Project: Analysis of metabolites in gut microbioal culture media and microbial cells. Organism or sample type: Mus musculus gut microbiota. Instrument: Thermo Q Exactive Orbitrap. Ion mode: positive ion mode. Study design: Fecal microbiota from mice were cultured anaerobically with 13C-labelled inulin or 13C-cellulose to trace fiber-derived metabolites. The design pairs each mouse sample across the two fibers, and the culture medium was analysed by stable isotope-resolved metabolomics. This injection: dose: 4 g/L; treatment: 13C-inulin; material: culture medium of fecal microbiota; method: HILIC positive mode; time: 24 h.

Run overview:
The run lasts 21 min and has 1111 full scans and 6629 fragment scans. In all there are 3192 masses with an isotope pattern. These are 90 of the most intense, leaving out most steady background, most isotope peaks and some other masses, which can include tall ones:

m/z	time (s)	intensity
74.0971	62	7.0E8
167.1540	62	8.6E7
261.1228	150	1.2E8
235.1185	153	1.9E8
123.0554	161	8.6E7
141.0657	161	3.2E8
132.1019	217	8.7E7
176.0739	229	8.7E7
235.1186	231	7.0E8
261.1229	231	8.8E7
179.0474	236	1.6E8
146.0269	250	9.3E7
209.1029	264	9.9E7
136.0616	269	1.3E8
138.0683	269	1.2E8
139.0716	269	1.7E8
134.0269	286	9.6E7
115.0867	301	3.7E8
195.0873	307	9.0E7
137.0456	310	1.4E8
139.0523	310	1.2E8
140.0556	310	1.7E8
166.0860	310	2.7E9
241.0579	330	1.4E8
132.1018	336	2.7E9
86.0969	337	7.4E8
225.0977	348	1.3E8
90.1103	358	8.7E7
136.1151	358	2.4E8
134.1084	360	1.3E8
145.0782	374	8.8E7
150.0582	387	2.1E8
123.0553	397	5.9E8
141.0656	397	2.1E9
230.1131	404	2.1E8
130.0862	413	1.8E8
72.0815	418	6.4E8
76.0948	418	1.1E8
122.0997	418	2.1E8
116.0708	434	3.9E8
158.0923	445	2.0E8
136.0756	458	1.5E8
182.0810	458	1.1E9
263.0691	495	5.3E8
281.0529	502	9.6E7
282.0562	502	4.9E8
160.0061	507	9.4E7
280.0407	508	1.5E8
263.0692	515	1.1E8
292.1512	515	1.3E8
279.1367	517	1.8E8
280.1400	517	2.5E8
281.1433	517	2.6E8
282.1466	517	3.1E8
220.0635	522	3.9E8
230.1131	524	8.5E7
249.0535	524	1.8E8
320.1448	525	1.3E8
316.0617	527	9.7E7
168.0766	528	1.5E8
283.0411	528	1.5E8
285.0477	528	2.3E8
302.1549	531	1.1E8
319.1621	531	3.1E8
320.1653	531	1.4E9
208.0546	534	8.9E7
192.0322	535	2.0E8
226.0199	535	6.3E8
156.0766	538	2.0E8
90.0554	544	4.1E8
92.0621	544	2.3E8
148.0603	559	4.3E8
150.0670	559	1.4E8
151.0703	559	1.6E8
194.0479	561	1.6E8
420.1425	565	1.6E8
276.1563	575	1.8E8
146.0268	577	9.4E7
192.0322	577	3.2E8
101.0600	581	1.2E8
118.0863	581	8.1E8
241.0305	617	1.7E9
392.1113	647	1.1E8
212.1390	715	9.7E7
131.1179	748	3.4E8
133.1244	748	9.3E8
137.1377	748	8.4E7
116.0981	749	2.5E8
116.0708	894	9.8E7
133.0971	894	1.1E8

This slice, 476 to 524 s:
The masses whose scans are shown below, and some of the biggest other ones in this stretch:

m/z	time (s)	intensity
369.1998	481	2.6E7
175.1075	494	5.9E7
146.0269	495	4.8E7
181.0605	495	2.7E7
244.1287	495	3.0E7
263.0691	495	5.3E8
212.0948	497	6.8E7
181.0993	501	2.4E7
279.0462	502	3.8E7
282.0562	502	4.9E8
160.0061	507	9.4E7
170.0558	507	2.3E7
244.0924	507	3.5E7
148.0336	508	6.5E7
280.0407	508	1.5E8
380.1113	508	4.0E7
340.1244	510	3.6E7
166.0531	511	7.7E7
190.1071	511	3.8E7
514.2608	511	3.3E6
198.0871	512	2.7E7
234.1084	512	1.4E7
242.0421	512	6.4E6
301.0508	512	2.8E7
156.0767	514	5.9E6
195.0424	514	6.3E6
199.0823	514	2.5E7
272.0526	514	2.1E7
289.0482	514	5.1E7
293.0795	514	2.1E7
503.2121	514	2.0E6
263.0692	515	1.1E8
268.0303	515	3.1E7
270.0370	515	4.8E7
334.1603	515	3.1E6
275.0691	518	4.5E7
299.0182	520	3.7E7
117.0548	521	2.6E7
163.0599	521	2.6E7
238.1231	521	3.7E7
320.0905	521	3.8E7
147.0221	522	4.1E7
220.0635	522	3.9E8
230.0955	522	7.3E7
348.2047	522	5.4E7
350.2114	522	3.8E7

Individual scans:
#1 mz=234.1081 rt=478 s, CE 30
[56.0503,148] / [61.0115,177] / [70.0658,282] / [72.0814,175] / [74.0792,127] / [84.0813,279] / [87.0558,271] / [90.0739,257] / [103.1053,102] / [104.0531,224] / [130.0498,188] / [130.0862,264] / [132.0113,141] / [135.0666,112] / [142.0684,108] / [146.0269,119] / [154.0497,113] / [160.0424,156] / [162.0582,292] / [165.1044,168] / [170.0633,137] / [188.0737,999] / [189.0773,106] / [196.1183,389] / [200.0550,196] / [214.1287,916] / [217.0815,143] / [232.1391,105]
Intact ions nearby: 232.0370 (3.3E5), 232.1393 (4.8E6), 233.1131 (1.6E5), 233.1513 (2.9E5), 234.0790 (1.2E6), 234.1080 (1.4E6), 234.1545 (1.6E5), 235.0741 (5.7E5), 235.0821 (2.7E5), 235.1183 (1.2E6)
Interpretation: Ion formula probably C8H16N3O5+. The call may need more than this one scan. Much of the strong signal is not assigned to this ion. The spectrum may be mixed.

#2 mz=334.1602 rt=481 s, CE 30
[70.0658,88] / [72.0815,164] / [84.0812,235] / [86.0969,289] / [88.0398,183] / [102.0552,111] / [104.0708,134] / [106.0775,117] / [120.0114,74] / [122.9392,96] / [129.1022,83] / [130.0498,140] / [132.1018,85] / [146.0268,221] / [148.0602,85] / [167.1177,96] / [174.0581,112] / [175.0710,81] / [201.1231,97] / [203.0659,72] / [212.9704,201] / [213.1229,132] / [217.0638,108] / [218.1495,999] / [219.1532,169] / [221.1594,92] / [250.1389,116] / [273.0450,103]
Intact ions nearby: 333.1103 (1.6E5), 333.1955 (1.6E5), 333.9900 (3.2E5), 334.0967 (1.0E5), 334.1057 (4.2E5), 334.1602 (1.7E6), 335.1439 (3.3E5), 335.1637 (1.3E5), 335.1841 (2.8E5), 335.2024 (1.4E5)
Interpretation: Ion formula probably C13H24N3O7+. The call may need more than this one scan. Estimated probability 0.69.
Peak formulas, by exact mass: 70.0658 = C4H8N+; 72.0815 = C4H10N+; 84.0812 = C5H10N+; 86.0969 = C5H12N+; 88.0398 = C3H6NO2+; 102.0552 = C4H8NO2+; 104.0708 = C4H10NO2+; 106.0775 = C8H10+•; 129.1022 = C6H13N2O+; 130.0498 = C5H8NO3+; 132.1018 = C6H14NO2+; 148.0602 = C5H10NO4+; 167.1177 = C9H15N2O+; 175.0710 = C6H11N2O4+; 201.1231 = C9H17N2O3+; 203.0659 = C7H11N2O5+; 213.1229 = C10H17N2O3+; 218.1495 = C9H20N3O3+; 250.1389 = C9H20N3O5+

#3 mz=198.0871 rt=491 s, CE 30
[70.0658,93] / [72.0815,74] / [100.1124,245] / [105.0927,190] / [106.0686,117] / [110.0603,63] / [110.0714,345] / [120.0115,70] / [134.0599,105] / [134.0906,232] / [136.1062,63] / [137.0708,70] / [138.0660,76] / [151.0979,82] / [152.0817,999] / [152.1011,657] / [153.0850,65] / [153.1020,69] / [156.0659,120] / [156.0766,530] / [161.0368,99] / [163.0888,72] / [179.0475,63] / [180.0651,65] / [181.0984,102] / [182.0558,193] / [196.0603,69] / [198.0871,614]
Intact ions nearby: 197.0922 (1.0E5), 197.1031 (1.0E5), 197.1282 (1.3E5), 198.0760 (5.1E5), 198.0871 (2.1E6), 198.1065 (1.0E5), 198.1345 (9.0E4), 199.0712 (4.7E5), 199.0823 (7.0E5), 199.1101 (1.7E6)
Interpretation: [M+H]+ of C8H11N3O3; a weak lead is N-Acetylhistidine, CC(=O)NC(Cc1cnc[nH]1)C(=O)O or something close to it. Estimated probability 0.62.
Peak formulas, by exact mass: 70.0658 = C4H8N+; 72.0815 = C4H10N+; 110.0603 = C6H8NO+; 110.0714 = C5H8N3+; 137.0708 = C7H9N2O+; 138.0660 = C6H8N3O+; 152.0817 = C7H10N3O+; 156.0659 = C7H10NO3+; 156.0766 = C6H10N3O2+; 182.0558 = C7H8N3O3+; 198.0871 = precursor
Chance of each structure for C8H11N3O3 [M+H]+: 26% N-Acetylhistidine, CC(=O)NC(Cc1cnc[nH]1)C(=O)O; 74% other

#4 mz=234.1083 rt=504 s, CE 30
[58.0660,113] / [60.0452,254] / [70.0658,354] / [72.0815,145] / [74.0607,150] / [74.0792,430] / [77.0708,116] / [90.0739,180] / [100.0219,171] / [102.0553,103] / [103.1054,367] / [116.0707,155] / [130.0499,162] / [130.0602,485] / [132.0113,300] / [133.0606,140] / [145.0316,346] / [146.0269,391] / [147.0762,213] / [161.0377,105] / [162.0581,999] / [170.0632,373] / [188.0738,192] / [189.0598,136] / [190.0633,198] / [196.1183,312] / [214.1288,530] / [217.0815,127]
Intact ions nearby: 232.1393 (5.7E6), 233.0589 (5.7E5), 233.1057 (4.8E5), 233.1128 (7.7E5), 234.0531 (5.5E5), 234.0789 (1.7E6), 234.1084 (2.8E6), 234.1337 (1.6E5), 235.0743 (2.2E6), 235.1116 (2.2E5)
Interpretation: Ion formula C8H16N3O5+; adduct and structure open. A better scan would help confirm this. Much of the strong signal is not assigned to this ion.

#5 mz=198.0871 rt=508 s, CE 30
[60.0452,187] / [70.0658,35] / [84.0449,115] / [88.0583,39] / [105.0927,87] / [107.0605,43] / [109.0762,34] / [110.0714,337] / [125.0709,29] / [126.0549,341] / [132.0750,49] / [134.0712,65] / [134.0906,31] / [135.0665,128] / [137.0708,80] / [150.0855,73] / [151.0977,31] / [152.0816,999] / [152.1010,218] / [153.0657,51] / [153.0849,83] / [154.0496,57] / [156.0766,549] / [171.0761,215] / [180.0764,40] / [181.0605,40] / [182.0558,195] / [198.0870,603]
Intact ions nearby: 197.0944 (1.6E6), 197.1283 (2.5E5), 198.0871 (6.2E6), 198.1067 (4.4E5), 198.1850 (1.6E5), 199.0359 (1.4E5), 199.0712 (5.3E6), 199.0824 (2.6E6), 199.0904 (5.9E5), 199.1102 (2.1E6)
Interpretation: C8H12N3O3+; most likely C8H11N3O3 as [M+H]+. No structure assigned. Estimated probability 0.94.
Peak formulas, by exact mass: 60.0452 = C2H6NO+; 84.0449 = C4H6NO+; 107.0605 = C6H7N2+; 110.0714 = C5H8N3+; 126.0549 = C6H8NO2+; 134.0712 = C7H8N3+; 137.0708 = C7H9N2O+; 152.0816 = C7H10N3O+; 153.0657 = C7H9N2O2+; 154.0496 = C7H8NO3+; 156.0766 = C6H10N3O2+; 171.0761 = C7H11N2O3+; 181.0605 = C8H9N2O3+; 182.0558 = C7H8N3O3+; 198.0870 = precursor
Chance of each structure for C8H11N3O3 [M+H]+: 25% N-Acetylhistidine, CC(=O)NC(Cc1cnc[nH]1)C(=O)O; 75% other

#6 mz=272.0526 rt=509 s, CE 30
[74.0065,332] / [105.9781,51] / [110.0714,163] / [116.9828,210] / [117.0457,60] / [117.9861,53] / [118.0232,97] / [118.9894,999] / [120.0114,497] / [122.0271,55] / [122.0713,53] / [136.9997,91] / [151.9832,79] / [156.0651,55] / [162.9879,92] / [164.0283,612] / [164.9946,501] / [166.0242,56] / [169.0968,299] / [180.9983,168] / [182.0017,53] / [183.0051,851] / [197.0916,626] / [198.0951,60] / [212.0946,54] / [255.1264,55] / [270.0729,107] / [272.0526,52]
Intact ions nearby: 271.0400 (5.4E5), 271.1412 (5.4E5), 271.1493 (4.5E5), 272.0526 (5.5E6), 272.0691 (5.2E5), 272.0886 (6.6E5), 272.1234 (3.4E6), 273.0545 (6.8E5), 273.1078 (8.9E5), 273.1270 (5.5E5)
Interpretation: Small ions: 166.0242 C6H4N3O3+, 122.0713 C6H8N3+, 110.0714 C5H8N3+.

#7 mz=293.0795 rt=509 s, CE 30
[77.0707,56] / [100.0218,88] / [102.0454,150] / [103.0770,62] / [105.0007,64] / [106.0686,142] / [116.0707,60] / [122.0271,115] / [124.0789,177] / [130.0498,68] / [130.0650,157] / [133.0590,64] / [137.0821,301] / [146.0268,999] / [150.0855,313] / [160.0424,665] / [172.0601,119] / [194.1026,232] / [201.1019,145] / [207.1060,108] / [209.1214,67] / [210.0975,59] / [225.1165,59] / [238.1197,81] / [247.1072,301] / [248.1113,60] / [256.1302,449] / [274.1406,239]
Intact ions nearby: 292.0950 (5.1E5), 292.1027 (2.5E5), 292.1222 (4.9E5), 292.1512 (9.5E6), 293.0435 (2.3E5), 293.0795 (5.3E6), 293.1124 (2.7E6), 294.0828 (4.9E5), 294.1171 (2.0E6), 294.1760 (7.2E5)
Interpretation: C10H17N2O6S+; most likely C10H16N2O6S as [M+H]+. No structure assigned. Estimated probability 0.88. Class: Carboxylic acids and derivatives. A better scan would help confirm this.
Peak formulas, by exact mass: 77.0707 = C2H9N2O+; 100.0218 = C4H6NS+; 105.0007 = C3H5O2S+; 106.0686 = C4H12NS+; 116.0707 = C5H10NO2+; 122.0271 = C3H8NO2S+; 130.0498 = C5H8NO3+; 130.0650 = C9H8N+; 146.0268 = C5H8NO2S+; 160.0424 = C6H10NO2S+; 172.0601 = C7H10NO4+; 194.1026 = C7H16NO5+

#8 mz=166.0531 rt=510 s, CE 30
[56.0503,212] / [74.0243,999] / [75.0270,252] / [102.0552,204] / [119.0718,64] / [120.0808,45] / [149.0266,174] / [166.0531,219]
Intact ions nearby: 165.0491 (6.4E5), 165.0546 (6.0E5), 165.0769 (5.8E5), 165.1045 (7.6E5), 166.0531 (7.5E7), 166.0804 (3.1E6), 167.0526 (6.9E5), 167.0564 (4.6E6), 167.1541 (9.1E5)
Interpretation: Putatively Methionine sulfoxide (C5H11NO3S, [M+H]+): OC(=O)C(N)CCS(C)=O.
Peak formulas, by exact mass: 56.0503 = C3H6N+; 74.0243 = C2H4NO2+; 102.0552 = C4H8NO2+ from *CCC(N)C(=O)O; 149.0266 = C5H9O3S+; 166.0531 = precursor

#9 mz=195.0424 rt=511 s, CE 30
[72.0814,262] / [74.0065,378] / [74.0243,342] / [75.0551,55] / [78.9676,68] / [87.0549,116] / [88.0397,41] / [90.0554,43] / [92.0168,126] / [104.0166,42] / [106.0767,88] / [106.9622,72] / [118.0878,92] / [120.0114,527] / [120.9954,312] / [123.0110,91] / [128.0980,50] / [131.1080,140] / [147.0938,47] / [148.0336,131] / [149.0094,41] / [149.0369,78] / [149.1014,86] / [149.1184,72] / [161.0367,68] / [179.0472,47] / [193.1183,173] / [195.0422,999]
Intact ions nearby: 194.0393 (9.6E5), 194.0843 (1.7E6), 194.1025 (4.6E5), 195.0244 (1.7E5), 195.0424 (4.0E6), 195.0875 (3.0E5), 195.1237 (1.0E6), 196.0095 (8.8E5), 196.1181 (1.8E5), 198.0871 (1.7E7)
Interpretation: Ion formula probably C5H11N2O4S+. Another ion of the same compound would help confirm this. Estimated probability 0.65.
Peak formulas, by exact mass: 72.0814 = C4H10N+; 74.0065 = C2H4NS+; 74.0243 = C2H4NO2+; 75.0551 = C2H7N2O+; 87.0549 = C3H7N2O+; 88.0397 = C3H6NO2+; 90.0554 = C3H8NO2+; 92.0168 = C2H6NOS+; 104.0166 = C3H6NOS+; 120.0114 = C3H6NO2S+; 120.9954 = C3H5O3S+; 123.0110 = C3H7O3S+; 195.0422 = precursor

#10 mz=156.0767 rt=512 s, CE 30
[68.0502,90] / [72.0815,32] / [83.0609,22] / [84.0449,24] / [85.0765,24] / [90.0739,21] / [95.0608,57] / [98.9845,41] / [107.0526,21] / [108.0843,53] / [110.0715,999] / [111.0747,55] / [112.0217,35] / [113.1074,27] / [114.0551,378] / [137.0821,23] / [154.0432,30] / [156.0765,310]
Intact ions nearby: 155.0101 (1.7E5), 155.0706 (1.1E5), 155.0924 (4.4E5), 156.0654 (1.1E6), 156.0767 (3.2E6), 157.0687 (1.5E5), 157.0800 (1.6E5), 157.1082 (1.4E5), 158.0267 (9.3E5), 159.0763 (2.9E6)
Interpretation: This mass peaks at the same time as that of scan 3, which has this ion among its fragments, so it may be a piece formed before the scan. Without that clue: C6H10N3O2+; most likely C6H9N3O2 as [M+H]+. No structure assigned. Estimated probability 0.85.
Peak formulas, by exact mass: 68.0502 = C4H6N+; 95.0608 = C5H7N2+; 110.0715 = C5H8N3+; 114.0551 = C5H8NO2+; 156.0765 = precursor
Chance of each structure for C6H9N3O2 [M+H]+: 25% histidine, NC(Cc1c[nH]cn1)C(=O)O; 3% Cc1ncc(N)n1CC(=O)O (in silico); 72% other

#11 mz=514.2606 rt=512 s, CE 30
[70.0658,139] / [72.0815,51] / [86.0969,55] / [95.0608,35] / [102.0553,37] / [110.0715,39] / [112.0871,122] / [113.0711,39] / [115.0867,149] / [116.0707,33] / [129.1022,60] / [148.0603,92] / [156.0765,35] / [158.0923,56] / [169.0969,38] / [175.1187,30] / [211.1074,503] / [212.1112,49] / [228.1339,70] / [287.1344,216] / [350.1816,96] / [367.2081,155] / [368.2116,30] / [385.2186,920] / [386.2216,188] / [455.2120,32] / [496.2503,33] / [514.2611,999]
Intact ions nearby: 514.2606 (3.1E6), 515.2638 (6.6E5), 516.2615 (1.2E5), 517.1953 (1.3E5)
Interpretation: C21H36N7O8+; most likely C21H35N7O8 as [M+H]+. No structure assigned. Estimated probability 0.78.
Peak formulas, by exact mass: 70.0658 = C4H8N+; 72.0815 = C4H10N+; 86.0969 = C5H12N+; 102.0553 = C4H8NO2+; 110.0715 = C5H8N3+; 112.0871 = C5H10N3+; 113.0711 = C5H9N2O+; 115.0867 = C5H11N2O+; 129.1022 = C6H13N2O+; 148.0603 = C5H10NO4+; 158.0923 = C6H12N3O2+; 169.0969 = C8H13N2O2+; 211.1074 = C10H15N2O3+; 228.1339 = C10H18N3O3+; 287.1344 = C11H19N4O5+; 385.2186 = C16H29N6O5+; 514.2611 = precursor

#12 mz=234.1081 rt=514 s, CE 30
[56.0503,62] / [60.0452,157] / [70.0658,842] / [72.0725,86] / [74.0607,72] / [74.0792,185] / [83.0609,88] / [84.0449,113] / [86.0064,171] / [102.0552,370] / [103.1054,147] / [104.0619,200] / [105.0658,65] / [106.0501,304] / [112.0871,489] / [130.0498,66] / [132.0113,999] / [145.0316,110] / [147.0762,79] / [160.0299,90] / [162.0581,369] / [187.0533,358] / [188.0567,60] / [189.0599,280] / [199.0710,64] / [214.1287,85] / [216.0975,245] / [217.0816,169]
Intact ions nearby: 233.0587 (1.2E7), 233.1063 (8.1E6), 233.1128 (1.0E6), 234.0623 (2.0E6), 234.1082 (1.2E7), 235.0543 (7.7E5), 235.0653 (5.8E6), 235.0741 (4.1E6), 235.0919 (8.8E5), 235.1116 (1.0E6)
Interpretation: C8H16N3O5+; most likely C8H15N3O5 as [M+H]+. No structure assigned.

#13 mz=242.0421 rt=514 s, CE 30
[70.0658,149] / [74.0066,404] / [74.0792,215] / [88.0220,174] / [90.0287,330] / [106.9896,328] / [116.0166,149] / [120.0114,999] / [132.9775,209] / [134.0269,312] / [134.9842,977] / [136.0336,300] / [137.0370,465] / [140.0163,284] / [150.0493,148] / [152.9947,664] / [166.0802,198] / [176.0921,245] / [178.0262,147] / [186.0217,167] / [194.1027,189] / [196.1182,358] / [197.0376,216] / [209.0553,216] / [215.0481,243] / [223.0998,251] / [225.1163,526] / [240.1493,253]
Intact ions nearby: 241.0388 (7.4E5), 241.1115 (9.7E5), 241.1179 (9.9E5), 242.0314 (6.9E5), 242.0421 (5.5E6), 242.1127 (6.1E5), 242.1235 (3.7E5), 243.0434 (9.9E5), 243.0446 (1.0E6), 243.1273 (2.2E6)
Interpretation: Ion formula C8H13KNO5+; adduct and structure open. Another ion of the same compound would help confirm this. Much of the strong signal is not assigned to this ion.

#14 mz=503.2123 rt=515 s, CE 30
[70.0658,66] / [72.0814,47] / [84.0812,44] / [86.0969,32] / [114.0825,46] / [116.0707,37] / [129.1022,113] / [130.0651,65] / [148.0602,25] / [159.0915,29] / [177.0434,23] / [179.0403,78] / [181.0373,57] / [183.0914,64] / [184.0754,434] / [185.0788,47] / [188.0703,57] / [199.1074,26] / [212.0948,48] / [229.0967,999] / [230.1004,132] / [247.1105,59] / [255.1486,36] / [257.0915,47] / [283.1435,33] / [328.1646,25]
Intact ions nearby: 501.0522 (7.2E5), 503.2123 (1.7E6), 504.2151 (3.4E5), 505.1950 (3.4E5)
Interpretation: Small ions: 130.0651 C9H8N+, 129.1022 C6H13N2O+, 70.0658 C4H8N+.

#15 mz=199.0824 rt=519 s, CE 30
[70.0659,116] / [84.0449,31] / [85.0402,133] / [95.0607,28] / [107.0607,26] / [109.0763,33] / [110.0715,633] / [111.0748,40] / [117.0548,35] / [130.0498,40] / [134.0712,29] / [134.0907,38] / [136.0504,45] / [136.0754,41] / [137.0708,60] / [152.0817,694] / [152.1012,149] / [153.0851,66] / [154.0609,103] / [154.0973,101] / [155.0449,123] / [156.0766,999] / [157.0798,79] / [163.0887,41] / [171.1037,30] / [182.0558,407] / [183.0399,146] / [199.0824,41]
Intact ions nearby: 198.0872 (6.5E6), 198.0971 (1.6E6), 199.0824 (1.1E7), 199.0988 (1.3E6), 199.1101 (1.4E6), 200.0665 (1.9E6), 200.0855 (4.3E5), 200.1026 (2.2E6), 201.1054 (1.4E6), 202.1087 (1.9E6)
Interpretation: Likely 2-(carbamoylamino)-3-(1H-imidazol-5-yl)propanoic acid, NC(=O)NC(Cc1cnc[nH]1)C(=O)O (C7H10N4O3, [M+H]+). Estimated probability 0.71. Class: Carboxylic acids and derivatives.
Peak formulas, by exact mass: 70.0659 = C4H8N+; 85.0402 = C3H5N2O+; 110.0715 = C5H8N3+ histidine immonium; 136.0504 = C6H6N3O+; 154.0609 = C6H8N3O2+; 155.0449 = C6H7N2O3+; 156.0766 = C6H10N3O2+; 182.0558 = C7H8N3O3+; 199.0824 = precursor
Chance of each structure for C7H10N4O3 [M+H]+: 71% 2-(carbamoylamino)-3-(1H-imidazol-5-yl)propanoic acid, NC(=O)NC(Cc1cnc[nH]1)C(=O)O; 29% other

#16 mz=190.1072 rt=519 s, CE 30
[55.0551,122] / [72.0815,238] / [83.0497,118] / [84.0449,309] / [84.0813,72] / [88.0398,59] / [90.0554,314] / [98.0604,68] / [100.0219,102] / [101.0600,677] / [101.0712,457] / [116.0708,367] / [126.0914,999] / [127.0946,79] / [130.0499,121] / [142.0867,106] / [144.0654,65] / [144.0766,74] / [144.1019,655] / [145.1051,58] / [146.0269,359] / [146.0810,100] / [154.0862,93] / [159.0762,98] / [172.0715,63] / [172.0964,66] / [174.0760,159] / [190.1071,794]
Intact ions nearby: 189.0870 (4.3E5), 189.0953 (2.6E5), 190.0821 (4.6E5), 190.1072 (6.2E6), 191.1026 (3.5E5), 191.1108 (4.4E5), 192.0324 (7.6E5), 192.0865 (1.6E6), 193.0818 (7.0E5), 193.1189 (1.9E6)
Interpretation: Ion formula C8H16NO4+; adduct and structure open. Estimated probability 1.00. Class: Carboxylic acids and derivatives.
Peak formulas, by exact mass: 55.0551 = C4H7+; 72.0815 = C4H10N+; 83.0497 = C5H7O+; 84.0449 = C4H6NO+; 84.0813 = C5H10N+; 88.0398 = C3H6NO2+; 90.0554 = C3H8NO2+; 98.0604 = C5H8NO+; 101.0600 = C5H9O2+; 116.0708 = C5H10NO2+; 126.0914 = C7H12NO+; 130.0499 = C5H8NO3+; 142.0867 = C7H12NO2+; 144.0654 = C6H10NO3+; 144.1019 = C7H14NO2+; 146.0810 = C6H12NO3+; 154.0862 = C8H12NO2+; 172.0964 = C8H14NO3+; 174.0760 = C7H12NO4+; 190.1071 = precursor

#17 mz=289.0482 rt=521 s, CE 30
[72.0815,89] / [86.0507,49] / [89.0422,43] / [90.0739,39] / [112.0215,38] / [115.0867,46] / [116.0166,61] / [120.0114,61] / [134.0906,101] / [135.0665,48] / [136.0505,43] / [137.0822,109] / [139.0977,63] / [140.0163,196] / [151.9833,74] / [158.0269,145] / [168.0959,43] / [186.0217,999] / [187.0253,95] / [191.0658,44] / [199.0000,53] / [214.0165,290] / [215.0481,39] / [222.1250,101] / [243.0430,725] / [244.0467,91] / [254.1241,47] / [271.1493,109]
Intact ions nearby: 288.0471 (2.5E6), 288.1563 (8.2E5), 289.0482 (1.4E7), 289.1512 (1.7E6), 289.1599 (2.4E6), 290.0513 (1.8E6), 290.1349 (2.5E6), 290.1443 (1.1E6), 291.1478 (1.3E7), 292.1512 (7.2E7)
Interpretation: C10H13N2O6S+; most likely C10H12N2O6S as [M+H]+. No structure assigned. Estimated probability 0.85.
Peak formulas, by exact mass: 72.0815 = C4H10N+; 89.0422 = C4H9S+; 116.0166 = C4H6NOS+; 120.0114 = C3H6NO2S+; 140.0163 = C6H6NOS+; 158.0269 = C6H8NO2S+; 186.0217 = C7H8NO3S+; 191.0658 = C6H11N2O5+; 214.0165 = C8H8NO4S+; 243.0430 = C9H11N2O4S+

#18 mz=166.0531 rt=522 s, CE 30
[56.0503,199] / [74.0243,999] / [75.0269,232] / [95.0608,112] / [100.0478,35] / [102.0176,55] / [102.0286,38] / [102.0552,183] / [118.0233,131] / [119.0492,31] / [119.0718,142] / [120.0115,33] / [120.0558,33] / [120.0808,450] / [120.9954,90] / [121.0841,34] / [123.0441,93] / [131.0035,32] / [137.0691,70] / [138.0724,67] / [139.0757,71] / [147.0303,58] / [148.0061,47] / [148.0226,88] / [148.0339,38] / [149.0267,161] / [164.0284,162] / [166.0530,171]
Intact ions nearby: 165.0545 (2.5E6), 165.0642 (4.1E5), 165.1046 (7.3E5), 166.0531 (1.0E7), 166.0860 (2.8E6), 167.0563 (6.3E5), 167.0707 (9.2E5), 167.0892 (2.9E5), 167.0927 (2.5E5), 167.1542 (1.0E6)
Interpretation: Tentatively Methionine sulfoxide, C[S+]([O-])CCC(N)C(=O)O (C5H11NO3S, [M+H]+). Estimated probability 0.57. Class: Carboxylic acids and derivatives. A better scan would help confirm this.
Peak formulas, by exact mass: 56.0503 = C3H6N+; 74.0243 = C2H4NO2+; 102.0552 = C4H8NO2+; 120.9954 = C3H5O3S+; 149.0267 = C5H9O3S+; 166.0530 = precursor
Chance of each structure: 57% Methionine sulfoxide, C[S+]([O-])CCC(N)C(=O)O as [M+H]+; 10% 2-amino-4-[hydroxy(methyl)sulfonio]butanoate, C[S+](O)CCC(N)C(=O)O as [M]+; 33% other

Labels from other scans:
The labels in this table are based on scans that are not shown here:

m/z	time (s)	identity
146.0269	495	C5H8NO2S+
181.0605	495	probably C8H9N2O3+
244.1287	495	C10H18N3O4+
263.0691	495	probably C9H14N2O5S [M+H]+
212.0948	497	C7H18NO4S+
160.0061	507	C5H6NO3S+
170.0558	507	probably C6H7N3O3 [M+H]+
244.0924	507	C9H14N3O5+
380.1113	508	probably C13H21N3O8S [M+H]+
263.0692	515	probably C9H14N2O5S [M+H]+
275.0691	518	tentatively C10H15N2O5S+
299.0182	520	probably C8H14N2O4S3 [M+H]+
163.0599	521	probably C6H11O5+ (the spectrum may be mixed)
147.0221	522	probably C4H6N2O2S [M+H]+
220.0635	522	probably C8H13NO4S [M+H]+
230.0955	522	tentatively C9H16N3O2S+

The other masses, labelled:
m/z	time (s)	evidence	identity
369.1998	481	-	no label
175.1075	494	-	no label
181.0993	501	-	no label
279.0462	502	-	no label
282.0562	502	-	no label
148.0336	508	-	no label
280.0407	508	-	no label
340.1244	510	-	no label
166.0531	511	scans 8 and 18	putatively Methionine sulfoxide, C5H11NO3S [M+H]+
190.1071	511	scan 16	C8H16NO4+
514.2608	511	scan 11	probably C21H35N7O8 [M+H]+
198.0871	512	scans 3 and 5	tentatively N-Acetylhistidine or an isomer, C8H11N3O3 [M+H]+
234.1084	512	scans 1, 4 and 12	probably C8H15N3O5 [M+H]+
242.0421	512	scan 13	probably C8H13KNO5+ (the spectrum may be mixed)
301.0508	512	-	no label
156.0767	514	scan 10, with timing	C6H10N3O2+, probably an in-source fragment of the molecule that gives 199.0823 (C7H10N4O3)
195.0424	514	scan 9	tentatively C5H11N2O4S+
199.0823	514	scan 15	likely 2-(carbamoylamino)-3-(1H-imidazol-5-yl)propanoic acid, C7H10N4O3 [M+H]+
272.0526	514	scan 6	no label
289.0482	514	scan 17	probably C10H12N2O6S [M+H]+
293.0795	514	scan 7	probably C10H16N2O6S [M+H]+
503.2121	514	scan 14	no label
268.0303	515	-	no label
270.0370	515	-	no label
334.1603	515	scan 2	tentatively C13H24N3O7+
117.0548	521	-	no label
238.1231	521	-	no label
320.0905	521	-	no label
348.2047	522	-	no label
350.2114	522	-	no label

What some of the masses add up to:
- At 514 s, 2 masses probably come from one molecule, likely 2-(carbamoylamino)-3-(1H-imidazol-5-yl)propanoic acid (C7H10N4O3): 199.0823 [M+H]+ and 156.0767 fragment.